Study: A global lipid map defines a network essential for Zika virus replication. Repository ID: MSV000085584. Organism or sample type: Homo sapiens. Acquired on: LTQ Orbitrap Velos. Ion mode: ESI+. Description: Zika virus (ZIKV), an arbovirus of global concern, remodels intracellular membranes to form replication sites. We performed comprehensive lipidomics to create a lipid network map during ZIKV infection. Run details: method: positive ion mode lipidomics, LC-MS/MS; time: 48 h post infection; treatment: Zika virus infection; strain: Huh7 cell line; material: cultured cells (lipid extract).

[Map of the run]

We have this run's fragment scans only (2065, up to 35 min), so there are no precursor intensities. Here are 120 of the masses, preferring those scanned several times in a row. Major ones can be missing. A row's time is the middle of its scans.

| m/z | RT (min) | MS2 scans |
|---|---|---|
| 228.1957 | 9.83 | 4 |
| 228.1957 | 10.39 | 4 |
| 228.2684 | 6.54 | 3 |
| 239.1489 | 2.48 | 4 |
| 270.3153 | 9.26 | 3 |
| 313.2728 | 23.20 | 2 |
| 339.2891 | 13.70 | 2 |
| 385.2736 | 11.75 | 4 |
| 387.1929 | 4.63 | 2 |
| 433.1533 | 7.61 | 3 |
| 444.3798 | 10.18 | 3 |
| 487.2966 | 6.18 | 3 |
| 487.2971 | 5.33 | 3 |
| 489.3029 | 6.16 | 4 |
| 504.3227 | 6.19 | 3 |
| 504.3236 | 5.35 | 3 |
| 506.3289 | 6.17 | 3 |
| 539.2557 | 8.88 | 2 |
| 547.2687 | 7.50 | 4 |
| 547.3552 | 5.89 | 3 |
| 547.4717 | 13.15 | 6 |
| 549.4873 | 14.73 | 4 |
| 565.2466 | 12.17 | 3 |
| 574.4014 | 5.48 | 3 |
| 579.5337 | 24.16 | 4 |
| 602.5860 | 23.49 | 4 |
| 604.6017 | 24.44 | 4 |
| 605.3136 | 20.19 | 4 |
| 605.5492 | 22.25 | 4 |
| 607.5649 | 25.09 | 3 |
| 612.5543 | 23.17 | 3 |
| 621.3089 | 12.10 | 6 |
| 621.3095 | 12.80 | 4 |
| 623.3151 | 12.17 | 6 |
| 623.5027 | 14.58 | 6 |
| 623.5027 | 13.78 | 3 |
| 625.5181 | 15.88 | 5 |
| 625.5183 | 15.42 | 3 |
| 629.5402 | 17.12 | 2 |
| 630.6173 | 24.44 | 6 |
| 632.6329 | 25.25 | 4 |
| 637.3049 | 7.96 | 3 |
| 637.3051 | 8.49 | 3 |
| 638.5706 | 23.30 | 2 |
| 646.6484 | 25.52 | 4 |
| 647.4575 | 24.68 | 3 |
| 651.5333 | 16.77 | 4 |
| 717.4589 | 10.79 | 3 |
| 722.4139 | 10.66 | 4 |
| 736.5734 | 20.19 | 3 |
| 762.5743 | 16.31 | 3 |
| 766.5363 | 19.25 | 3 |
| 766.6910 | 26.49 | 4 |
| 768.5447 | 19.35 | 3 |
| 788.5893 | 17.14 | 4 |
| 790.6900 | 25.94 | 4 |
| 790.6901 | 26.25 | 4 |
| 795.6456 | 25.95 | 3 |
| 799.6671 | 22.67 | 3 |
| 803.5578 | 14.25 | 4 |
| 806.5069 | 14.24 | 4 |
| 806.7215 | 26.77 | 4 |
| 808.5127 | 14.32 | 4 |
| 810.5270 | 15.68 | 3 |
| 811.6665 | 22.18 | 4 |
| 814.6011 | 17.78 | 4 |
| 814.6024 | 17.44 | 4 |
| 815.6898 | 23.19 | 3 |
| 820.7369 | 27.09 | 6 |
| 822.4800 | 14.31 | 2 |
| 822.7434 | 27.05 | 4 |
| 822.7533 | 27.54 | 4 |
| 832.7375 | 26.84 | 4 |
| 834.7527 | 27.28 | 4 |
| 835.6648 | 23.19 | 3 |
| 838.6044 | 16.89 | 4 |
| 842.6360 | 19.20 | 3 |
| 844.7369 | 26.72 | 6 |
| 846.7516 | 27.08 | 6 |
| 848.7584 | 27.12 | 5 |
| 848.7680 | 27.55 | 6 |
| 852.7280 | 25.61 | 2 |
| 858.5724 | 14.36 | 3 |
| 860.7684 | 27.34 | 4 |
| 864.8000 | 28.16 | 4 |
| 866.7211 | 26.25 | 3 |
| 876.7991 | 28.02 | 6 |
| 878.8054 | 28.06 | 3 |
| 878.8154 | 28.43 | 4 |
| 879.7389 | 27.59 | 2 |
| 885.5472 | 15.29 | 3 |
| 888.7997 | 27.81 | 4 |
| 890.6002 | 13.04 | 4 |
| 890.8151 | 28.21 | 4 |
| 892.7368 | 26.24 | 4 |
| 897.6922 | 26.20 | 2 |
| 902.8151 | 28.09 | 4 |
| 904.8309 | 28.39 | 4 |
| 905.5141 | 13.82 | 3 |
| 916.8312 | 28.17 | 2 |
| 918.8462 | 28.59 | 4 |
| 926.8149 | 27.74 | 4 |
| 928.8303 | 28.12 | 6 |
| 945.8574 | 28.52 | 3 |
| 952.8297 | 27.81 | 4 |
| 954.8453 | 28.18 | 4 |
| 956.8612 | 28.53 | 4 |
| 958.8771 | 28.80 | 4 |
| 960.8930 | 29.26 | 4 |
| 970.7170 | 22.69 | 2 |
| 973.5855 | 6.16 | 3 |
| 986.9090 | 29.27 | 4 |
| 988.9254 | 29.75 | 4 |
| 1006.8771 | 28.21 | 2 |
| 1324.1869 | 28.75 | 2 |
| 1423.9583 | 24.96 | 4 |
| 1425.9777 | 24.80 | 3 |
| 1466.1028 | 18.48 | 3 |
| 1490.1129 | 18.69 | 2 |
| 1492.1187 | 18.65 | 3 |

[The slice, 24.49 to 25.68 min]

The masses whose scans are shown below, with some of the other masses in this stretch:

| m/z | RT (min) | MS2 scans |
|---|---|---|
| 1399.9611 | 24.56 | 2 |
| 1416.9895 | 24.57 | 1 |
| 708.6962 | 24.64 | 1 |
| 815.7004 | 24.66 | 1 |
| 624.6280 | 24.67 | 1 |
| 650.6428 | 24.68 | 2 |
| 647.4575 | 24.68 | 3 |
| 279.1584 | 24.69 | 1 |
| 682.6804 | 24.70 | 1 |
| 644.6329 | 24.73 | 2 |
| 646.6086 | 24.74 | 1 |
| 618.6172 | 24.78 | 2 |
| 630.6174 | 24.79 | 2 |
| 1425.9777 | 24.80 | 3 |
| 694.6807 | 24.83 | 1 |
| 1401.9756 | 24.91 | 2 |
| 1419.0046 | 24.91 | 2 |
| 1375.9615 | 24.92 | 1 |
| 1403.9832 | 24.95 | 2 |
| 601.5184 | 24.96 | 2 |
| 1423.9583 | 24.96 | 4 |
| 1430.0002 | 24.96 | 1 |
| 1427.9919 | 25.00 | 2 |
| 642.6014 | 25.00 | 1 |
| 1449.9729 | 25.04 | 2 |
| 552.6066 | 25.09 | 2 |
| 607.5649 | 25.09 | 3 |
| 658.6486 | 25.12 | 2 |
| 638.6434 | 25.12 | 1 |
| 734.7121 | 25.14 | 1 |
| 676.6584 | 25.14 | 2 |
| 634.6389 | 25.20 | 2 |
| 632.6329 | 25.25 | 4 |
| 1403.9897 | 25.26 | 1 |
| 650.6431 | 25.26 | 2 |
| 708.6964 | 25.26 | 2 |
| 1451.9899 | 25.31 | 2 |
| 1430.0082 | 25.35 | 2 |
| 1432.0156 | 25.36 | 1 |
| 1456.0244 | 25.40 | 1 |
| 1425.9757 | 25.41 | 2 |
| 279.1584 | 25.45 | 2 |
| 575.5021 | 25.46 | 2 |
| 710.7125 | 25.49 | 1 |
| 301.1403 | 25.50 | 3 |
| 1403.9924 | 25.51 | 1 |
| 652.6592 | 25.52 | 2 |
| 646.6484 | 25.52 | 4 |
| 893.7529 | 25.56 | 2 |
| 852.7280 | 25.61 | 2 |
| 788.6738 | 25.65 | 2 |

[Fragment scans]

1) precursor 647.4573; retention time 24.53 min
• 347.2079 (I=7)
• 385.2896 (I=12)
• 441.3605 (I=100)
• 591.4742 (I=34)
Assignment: The ion is C42H64O3P+. This scan alone may not settle the call.

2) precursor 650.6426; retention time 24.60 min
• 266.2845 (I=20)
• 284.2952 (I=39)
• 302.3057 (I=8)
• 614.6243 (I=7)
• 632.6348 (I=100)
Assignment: A weak lead: Cer 42:1;O2, C42H83NO3, [M+H]+.
Assigned peaks: 266.2845 C18H36N+; 284.2952 C18H38NO+; 302.3057 C18H40NO2+; 614.6243 C42H80NO+ (loss of 2 H2O); 632.6348 C42H82NO2+ (loss of H2O)

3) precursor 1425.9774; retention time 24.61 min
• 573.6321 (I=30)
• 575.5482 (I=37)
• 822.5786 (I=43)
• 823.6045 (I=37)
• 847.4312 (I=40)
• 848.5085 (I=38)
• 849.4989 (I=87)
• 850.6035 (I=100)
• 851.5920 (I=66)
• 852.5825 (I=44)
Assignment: Best ion formula, uncertain: C77H144NaO17P2+. This scan alone may not settle the call. Much of the strong signal is not assigned to this ion.

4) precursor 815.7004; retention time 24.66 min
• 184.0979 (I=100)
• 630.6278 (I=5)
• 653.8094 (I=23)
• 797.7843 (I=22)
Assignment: A weak lead: SM 42:1;O2, C47H95N2O6P, [M+H]+. This scan alone may not settle the call.

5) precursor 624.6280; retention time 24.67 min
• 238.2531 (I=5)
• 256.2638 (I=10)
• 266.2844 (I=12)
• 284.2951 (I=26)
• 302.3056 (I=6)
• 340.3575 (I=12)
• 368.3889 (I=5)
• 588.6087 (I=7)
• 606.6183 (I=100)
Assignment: C40H81NO3, seen as [M+H]+: Cer 40:0;O2.
Assigned peaks: 238.2531 C16H32N+; 256.2638 C16H34NO+; 266.2844 C18H36N+; 284.2951 C18H38NO+; 302.3056 C18H40NO2+; 340.3575 C22H46NO+; 368.3889 C24H50NO+; 588.6087 C40H78NO+ (loss of 2 H2O); 606.6183 C40H80NO2+ (loss of H2O)

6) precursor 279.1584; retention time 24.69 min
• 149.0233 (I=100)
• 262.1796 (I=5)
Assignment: Likely formula C16H22O4 ([M+H]+, ion C16H23O4+). Class: Benzene and substituted derivatives.
Structure candidates for C16H22O4 [M+H]+, most likely first: Diisobutyl phthalate, CC(C)COC(=O)c1ccccc1C(=O)OCC(C)C 0.29; Dibutyl phthalate, CCCCOC(=O)c1ccccc1C(=O)OCCCC 0.07; Octyl hydrogen phthalate, CCCCCCCCOC(=O)c1ccccc1C(=O)O 0.06; MEHP, CCCCC(CC)COC(=O)c1ccccc1C(=O)O 0.05; something else 0.53
Assigned peaks: 149.0233 C8H5O3+ (loss of C8H18O)

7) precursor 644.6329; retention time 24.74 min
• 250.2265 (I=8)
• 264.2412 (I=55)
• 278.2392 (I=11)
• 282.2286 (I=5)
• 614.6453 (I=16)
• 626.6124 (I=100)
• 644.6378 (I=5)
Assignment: The ion is C43H82NO2+. This scan alone may not settle the call. Much of the strong signal is not assigned to this ion.

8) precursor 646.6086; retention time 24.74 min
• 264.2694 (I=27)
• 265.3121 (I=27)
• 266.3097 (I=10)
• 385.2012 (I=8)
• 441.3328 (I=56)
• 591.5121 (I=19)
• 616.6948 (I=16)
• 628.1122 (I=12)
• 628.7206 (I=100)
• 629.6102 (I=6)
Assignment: Appears at about the same time as scan 5, and the two masses fit one molecule, C40H81NO3, as [M+H]+ there and [M+Na]+ here. So this ion is probably C40H81NNaO3+.

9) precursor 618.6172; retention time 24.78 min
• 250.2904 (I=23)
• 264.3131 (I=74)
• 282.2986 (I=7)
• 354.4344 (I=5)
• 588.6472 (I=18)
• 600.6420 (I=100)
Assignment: The ion is C41H80NO2+. This scan alone may not settle the call. Much of the strong signal is not assigned to this ion.

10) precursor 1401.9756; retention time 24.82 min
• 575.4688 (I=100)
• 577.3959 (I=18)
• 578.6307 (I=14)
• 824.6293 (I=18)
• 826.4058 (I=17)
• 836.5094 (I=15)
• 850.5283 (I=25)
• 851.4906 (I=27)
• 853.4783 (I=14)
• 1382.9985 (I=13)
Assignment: Best ion formula, uncertain: C77H143O17P2+. This ion alone may not settle the call. Much of the strong signal is not assigned to this ion.

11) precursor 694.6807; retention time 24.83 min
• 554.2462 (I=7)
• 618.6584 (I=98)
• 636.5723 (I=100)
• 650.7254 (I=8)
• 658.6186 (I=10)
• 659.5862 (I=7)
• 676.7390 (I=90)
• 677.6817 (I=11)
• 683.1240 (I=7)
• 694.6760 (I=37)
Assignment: Likely inorganic or metal-containing ion.

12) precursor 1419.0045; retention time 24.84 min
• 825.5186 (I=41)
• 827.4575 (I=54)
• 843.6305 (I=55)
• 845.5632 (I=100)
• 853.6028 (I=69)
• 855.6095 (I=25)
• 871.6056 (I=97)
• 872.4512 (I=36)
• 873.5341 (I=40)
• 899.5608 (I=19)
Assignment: Best ion formula, uncertain: C77H146NO17P2+. Much of the strong signal is not assigned to this ion.

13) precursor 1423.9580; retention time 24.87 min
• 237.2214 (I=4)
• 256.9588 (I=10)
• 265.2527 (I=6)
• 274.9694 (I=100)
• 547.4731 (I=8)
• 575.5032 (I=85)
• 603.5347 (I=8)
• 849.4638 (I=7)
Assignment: A weak lead: CL 68:4, C77H142O17P2, [M+Na]+.
Assigned peaks: 237.2214 C16H29O+; 256.9588 C3H8NaO8P2+; 265.2527 C18H33O+; 274.9694 C3H10NaO9P2+

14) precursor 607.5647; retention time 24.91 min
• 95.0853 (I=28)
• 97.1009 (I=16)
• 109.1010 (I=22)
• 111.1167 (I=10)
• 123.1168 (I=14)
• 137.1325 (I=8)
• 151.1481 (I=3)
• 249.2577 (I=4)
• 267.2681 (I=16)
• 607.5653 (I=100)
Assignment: The ion is C39H75O4+.
Assigned peaks: 95.0853 C7H11+; 97.1009 C7H13+; 109.1010 C8H13+; 111.1167 C8H15+; 123.1168 C9H15+; 137.1325 C10H17+; 151.1481 C11H19+; 249.2577 C18H33+; 267.2681 C18H35O+; 607.5653 precursor

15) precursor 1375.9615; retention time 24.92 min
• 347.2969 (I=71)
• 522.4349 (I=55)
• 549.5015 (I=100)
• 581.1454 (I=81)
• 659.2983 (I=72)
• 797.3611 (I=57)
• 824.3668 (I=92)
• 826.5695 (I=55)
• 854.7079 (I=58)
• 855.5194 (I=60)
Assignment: Best ion formula, uncertain: C75H141O17P2+. This ion alone may not settle the call. Much of the strong signal is not assigned to this ion.

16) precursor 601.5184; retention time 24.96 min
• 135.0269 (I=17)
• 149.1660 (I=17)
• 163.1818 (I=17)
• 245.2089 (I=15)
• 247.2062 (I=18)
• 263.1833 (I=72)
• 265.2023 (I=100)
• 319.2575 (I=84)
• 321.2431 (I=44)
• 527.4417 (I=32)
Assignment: Best ion formula, uncertain: C39H69O4+. This scan alone may not settle the call. Much of the strong signal is not assigned to this ion.

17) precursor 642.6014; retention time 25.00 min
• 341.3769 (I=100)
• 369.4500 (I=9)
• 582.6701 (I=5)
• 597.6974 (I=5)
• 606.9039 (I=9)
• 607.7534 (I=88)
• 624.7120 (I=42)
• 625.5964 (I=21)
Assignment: Best ion formula, uncertain: C39H80NO5+.

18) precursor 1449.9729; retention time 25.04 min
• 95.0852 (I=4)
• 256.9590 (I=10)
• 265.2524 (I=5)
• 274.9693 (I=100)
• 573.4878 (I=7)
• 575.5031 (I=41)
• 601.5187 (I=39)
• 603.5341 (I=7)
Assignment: Best ion formula, uncertain: C79H144NaO17P2+.
Assigned peaks: 95.0852 C7H11+; 256.9590 C3H8NaO8P2+; 265.2524 C18H33O+; 274.9693 C3H10NaO9P2+

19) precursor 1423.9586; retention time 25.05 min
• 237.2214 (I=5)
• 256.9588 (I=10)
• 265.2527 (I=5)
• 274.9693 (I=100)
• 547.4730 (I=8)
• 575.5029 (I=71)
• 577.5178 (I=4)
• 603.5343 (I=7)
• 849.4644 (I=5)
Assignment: A weak lead: CL 68:4, C77H142O17P2, [M+Na]+.
Assigned peaks: 237.2214 C16H29O+; 256.9588 C3H8NaO8P2+; 265.2527 C18H33O+; 274.9693 C3H10NaO9P2+

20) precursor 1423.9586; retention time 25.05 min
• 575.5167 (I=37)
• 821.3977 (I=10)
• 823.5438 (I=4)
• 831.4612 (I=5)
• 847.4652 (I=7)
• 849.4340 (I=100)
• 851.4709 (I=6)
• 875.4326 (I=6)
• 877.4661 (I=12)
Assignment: Best ion formula, uncertain: C77H142NaO17P2+. This scan alone may not settle the call. Much of the strong signal is not assigned to this ion.

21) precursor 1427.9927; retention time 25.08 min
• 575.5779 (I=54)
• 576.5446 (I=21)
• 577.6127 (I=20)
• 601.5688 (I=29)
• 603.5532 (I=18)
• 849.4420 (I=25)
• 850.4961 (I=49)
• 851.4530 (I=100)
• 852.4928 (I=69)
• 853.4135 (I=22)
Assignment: Best ion formula, uncertain: C79H145O17P2+. This ion alone may not settle the call. Much of the strong signal is not assigned to this ion.

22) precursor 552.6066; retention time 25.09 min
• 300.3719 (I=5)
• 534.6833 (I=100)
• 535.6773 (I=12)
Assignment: Best ion formula, uncertain: C37H78NO+.

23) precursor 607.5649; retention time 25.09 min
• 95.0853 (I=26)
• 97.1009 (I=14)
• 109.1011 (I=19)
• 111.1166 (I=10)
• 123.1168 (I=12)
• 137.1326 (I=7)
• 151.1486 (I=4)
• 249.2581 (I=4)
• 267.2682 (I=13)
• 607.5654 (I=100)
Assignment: The ion is C39H75O4+.
Assigned peaks: 95.0853 C7H11+; 97.1009 C7H13+; 109.1011 C8H13+; 111.1166 C8H15+; 123.1168 C9H15+; 137.1326 C10H17+; 151.1486 C11H19+; 249.2581 C18H33+; 267.2682 C18H35O+; 607.5654 precursor

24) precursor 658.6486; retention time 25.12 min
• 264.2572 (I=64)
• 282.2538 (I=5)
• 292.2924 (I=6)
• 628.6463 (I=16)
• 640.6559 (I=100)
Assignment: The ion is C44H84NO2+. This scan alone may not settle the call. Much of the strong signal is not assigned to this ion.

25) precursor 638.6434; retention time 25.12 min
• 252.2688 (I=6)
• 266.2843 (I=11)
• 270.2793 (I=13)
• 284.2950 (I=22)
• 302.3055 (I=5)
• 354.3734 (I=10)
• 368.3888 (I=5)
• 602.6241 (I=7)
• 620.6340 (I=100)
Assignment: Likely the lipid Cer 41:0;O2 (C41H83NO3, [M+H]+).
Assigned peaks: 252.2688 C17H34N+; 266.2843 C18H36N+; 270.2793 C17H36NO+; 284.2950 C18H38NO+; 302.3055 C18H40NO2+; 354.3734 C23H48NO+; 368.3888 C24H50NO+; 602.6241 C41H80NO+ (loss of 2 H2O); 620.6340 C41H82NO2+ (loss of H2O)

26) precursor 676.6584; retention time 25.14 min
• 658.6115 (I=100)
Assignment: The ion is C44H86NO3+. This scan alone may not settle the call. Much of the strong signal is not assigned to this ion.

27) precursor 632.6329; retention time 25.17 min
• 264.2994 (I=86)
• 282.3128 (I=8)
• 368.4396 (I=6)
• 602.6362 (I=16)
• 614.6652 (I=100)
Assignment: The ion is C42H82NO2+. This scan alone may not settle the call. Much of the strong signal is not assigned to this ion.

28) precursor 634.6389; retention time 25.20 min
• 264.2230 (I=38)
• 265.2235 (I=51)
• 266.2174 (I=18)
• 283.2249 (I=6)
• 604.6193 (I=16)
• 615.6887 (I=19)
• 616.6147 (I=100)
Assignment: Best ion formula, uncertain: C42H82NO2+. What was isolated is the M+2 isotope of that ion.

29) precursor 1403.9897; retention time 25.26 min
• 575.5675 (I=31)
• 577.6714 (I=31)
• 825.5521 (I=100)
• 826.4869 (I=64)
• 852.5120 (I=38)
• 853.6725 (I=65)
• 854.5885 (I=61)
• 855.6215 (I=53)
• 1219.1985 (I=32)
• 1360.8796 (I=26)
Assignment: Best ion formula, uncertain: C77H145O17P2+. This ion alone may not settle the call. Much of the strong signal is not assigned to this ion.

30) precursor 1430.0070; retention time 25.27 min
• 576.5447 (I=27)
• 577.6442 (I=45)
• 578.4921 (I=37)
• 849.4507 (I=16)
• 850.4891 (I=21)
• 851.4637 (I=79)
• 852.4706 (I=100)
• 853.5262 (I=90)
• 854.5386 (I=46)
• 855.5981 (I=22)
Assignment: Best ion formula, uncertain: C79H147O17P2+. This ion alone may not settle the call. Much of the strong signal is not assigned to this ion.

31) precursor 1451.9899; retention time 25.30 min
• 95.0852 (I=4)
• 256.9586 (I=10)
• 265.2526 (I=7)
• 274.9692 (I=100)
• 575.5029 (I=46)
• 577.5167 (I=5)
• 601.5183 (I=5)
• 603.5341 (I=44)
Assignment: Likely formula C79H146O17P2 ([M+Na]+, ion C79H146NaO17P2+).
Assigned peaks: 95.0852 C7H11+; 256.9586 C3H8NaO8P2+; 265.2526 C18H33O+; 274.9692 C3H10NaO9P2+

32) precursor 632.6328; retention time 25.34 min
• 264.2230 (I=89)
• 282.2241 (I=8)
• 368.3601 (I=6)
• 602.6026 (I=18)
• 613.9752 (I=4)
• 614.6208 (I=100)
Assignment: Best ion formula, uncertain: C42H82NO2+.

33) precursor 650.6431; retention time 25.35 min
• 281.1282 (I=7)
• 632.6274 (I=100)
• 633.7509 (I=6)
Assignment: The ion is C42H84NO3+.

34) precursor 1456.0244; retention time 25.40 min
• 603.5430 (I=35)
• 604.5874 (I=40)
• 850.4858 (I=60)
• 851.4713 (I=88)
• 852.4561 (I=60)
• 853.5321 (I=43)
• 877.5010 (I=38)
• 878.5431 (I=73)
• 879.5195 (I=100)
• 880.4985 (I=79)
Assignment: Best ion formula, uncertain: C81H149O17P2+. This ion alone may not settle the call. Much of the strong signal is not assigned to this ion.

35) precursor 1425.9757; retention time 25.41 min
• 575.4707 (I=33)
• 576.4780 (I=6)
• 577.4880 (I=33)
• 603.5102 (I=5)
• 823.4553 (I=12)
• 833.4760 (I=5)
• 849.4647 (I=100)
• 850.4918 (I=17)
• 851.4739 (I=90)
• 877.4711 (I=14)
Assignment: Best ion formula, uncertain: C77H144NaO17P2+. This scan alone may not settle the call. Much of the strong signal is not assigned to this ion.

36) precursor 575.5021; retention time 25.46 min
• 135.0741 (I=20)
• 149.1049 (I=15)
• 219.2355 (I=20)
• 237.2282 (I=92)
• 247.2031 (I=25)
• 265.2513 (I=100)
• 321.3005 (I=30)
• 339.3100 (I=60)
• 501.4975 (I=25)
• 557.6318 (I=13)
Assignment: Best ion formula, uncertain: C37H67O4+.

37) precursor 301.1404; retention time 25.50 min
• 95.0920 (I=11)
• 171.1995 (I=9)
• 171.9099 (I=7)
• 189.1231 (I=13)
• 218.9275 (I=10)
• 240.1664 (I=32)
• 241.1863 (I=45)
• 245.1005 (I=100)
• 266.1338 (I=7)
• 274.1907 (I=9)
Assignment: Best ion formula, uncertain: C16H22NaO4+. This scan alone may not settle the call.

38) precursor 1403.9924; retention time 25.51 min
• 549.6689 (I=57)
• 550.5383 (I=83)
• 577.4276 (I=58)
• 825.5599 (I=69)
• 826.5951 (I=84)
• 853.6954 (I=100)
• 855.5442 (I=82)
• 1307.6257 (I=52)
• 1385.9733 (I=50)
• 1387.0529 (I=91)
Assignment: Best ion formula, uncertain: C77H145O17P2+. This ion alone may not settle the call. Much of the strong signal is not assigned to this ion.

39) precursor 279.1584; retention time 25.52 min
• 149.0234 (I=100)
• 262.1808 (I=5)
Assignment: Likely formula C16H22O4 ([M+H]+, ion C16H23O4+).
Structure candidates for C16H22O4 [M+H]+, most likely first: Dibutyl phthalate, CCCCOC(=O)c1ccccc1C(=O)OCCCC 0.29; Diisobutyl phthalate, CC(C)COC(=O)c1ccccc1C(=O)OCC(C)C 0.08; Octyl hydrogen phthalate, CCCCCCCCOC(=O)c1ccccc1C(=O)O 0.06; something else 0.57
Assigned peaks: 149.0234 C8H5O3+ (loss of C8H18O)

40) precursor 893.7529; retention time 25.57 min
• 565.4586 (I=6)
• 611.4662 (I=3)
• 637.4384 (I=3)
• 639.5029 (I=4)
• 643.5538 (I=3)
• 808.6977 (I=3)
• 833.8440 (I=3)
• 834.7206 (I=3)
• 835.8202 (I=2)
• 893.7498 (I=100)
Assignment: The ion is C53H101N2O8+. This ion alone may not settle the call.

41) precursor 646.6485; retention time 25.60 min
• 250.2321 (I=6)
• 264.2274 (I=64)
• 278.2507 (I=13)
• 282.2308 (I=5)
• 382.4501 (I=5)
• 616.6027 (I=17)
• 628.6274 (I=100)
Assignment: The ion is C43H84NO2+. This scan alone may not settle the call. Much of the strong signal is not assigned to this ion.

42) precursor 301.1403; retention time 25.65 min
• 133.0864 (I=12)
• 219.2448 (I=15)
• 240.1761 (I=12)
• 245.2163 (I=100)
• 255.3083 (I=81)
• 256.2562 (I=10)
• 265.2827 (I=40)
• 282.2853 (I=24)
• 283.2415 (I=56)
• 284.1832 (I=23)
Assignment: Best ion formula, uncertain: C16H22NaO4+. This scan alone may not settle the call.

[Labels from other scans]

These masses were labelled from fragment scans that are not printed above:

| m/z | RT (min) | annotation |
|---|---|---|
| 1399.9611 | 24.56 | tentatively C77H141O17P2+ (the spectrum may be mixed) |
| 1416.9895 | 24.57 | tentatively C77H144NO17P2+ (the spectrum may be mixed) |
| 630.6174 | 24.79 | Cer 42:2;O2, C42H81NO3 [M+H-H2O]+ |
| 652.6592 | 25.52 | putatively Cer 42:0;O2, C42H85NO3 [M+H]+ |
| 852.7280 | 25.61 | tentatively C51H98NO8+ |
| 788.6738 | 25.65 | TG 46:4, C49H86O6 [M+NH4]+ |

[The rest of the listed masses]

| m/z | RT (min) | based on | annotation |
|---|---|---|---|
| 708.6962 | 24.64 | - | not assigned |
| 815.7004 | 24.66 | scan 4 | tentatively SM 42:1;O2, C47H95N2O6P [M+H]+ |
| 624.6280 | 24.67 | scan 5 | putatively Cer 40:0;O2, C40H81NO3 [M+H]+ |
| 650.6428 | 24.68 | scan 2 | tentatively Cer 42:1;O2, C42H83NO3 [M+H]+ |
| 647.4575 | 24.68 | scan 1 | probably C42H64O3P+ |
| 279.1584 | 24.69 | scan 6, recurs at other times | probably C16H22O4 [M+H]+ (perhaps background, or a peak's tail) |
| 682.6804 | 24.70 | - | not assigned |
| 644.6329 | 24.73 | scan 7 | probably C43H82NO2+ (the spectrum may be mixed) |
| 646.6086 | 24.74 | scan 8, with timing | probably [M+Na]+ of the molecule that gives 624.6280 (putatively Cer 40:0;O2) |
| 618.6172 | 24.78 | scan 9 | probably C41H80NO2+ (the spectrum may be mixed) |
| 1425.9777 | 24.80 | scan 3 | tentatively C77H144NaO17P2+ (the spectrum may be mixed) |
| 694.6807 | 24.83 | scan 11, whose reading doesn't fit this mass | not assigned |
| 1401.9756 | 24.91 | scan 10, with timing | probably [M+H]+ of the molecule that gives 1423.9583 (tentatively CL 68:4) |
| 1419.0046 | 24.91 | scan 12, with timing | probably [M+NH4]+ of the molecule that gives 1423.9583 (tentatively CL 68:4) |
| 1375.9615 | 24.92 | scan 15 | tentatively C75H141O17P2+ (the spectrum may be mixed) |
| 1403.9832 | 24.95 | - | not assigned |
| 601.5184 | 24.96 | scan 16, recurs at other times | tentatively C39H69O4+ (the spectrum may be mixed) (perhaps background, or a peak's tail) |
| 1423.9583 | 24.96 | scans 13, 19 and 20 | tentatively CL 68:4, C77H142O17P2 [M+Na]+ |
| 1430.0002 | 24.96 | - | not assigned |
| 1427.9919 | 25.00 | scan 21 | tentatively C79H145O17P2+ (the spectrum may be mixed) |
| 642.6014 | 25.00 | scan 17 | tentatively C39H80NO5+ |
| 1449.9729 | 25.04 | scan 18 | tentatively C79H144NaO17P2+ |
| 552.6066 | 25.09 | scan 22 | tentatively C37H78NO+ |
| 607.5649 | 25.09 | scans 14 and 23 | C39H75O4+ |
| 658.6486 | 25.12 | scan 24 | probably C44H84NO2+ (the spectrum may be mixed) |
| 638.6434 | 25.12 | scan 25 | likely Cer 41:0;O2, C41H83NO3 [M+H]+ |
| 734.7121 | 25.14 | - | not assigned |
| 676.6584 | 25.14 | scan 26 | probably C44H86NO3+ (the spectrum may be mixed) |
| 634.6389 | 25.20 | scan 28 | perhaps an isotope peak of C42H82NO2+ |
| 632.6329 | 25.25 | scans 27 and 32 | probably C42H82NO2+ (the spectrum may be mixed) |
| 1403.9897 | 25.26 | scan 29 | tentatively C77H145O17P2+ (the spectrum may be mixed) |
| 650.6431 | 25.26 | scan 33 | probably C42H84NO3+ |
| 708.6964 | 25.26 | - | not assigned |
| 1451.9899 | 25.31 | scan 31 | probably C79H146O17P2 [M+Na]+ |
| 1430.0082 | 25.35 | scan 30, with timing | probably [M+H]+ of the molecule that gives 1451.9899 (C79H146O17P2) |
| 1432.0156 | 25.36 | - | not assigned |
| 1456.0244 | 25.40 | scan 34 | tentatively C81H149O17P2+ (the spectrum may be mixed) |
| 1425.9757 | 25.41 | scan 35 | tentatively C77H144NaO17P2+ (the spectrum may be mixed) |
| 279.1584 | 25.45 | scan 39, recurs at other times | probably C16H22O4 [M+H]+ (perhaps background, or a peak's tail) |
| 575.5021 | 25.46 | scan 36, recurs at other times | tentatively C37H67O4+ (perhaps background, or a peak's tail) |
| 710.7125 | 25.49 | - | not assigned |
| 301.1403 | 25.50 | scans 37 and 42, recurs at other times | tentatively C16H22NaO4+ (perhaps background, or a peak's tail) |
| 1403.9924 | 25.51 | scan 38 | tentatively C77H145O17P2+ (the spectrum may be mixed) |
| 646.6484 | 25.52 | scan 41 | probably C43H84NO2+ (the spectrum may be mixed) |
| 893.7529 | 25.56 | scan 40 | probably C53H101N2O8+ |

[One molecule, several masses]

- At 24.67 min, 2 masses probably come from one molecule, putatively Cer 40:0;O2 (C40H81NO3): 624.6280 [M+H]+ and 646.6086 [M+Na]+.
- At 24.96 min, 3 masses probably come from one molecule, tentatively CL 68:4 (C77H142O17P2): 1423.9583 [M+Na]+, 1401.9756 [M+H]+ and 1419.0046 [M+NH4]+.
- At 25.31 min, 2 masses probably come from one molecule, C79H146O17P2: 1451.9899 [M+Na]+ and 1430.0082 [M+H]+.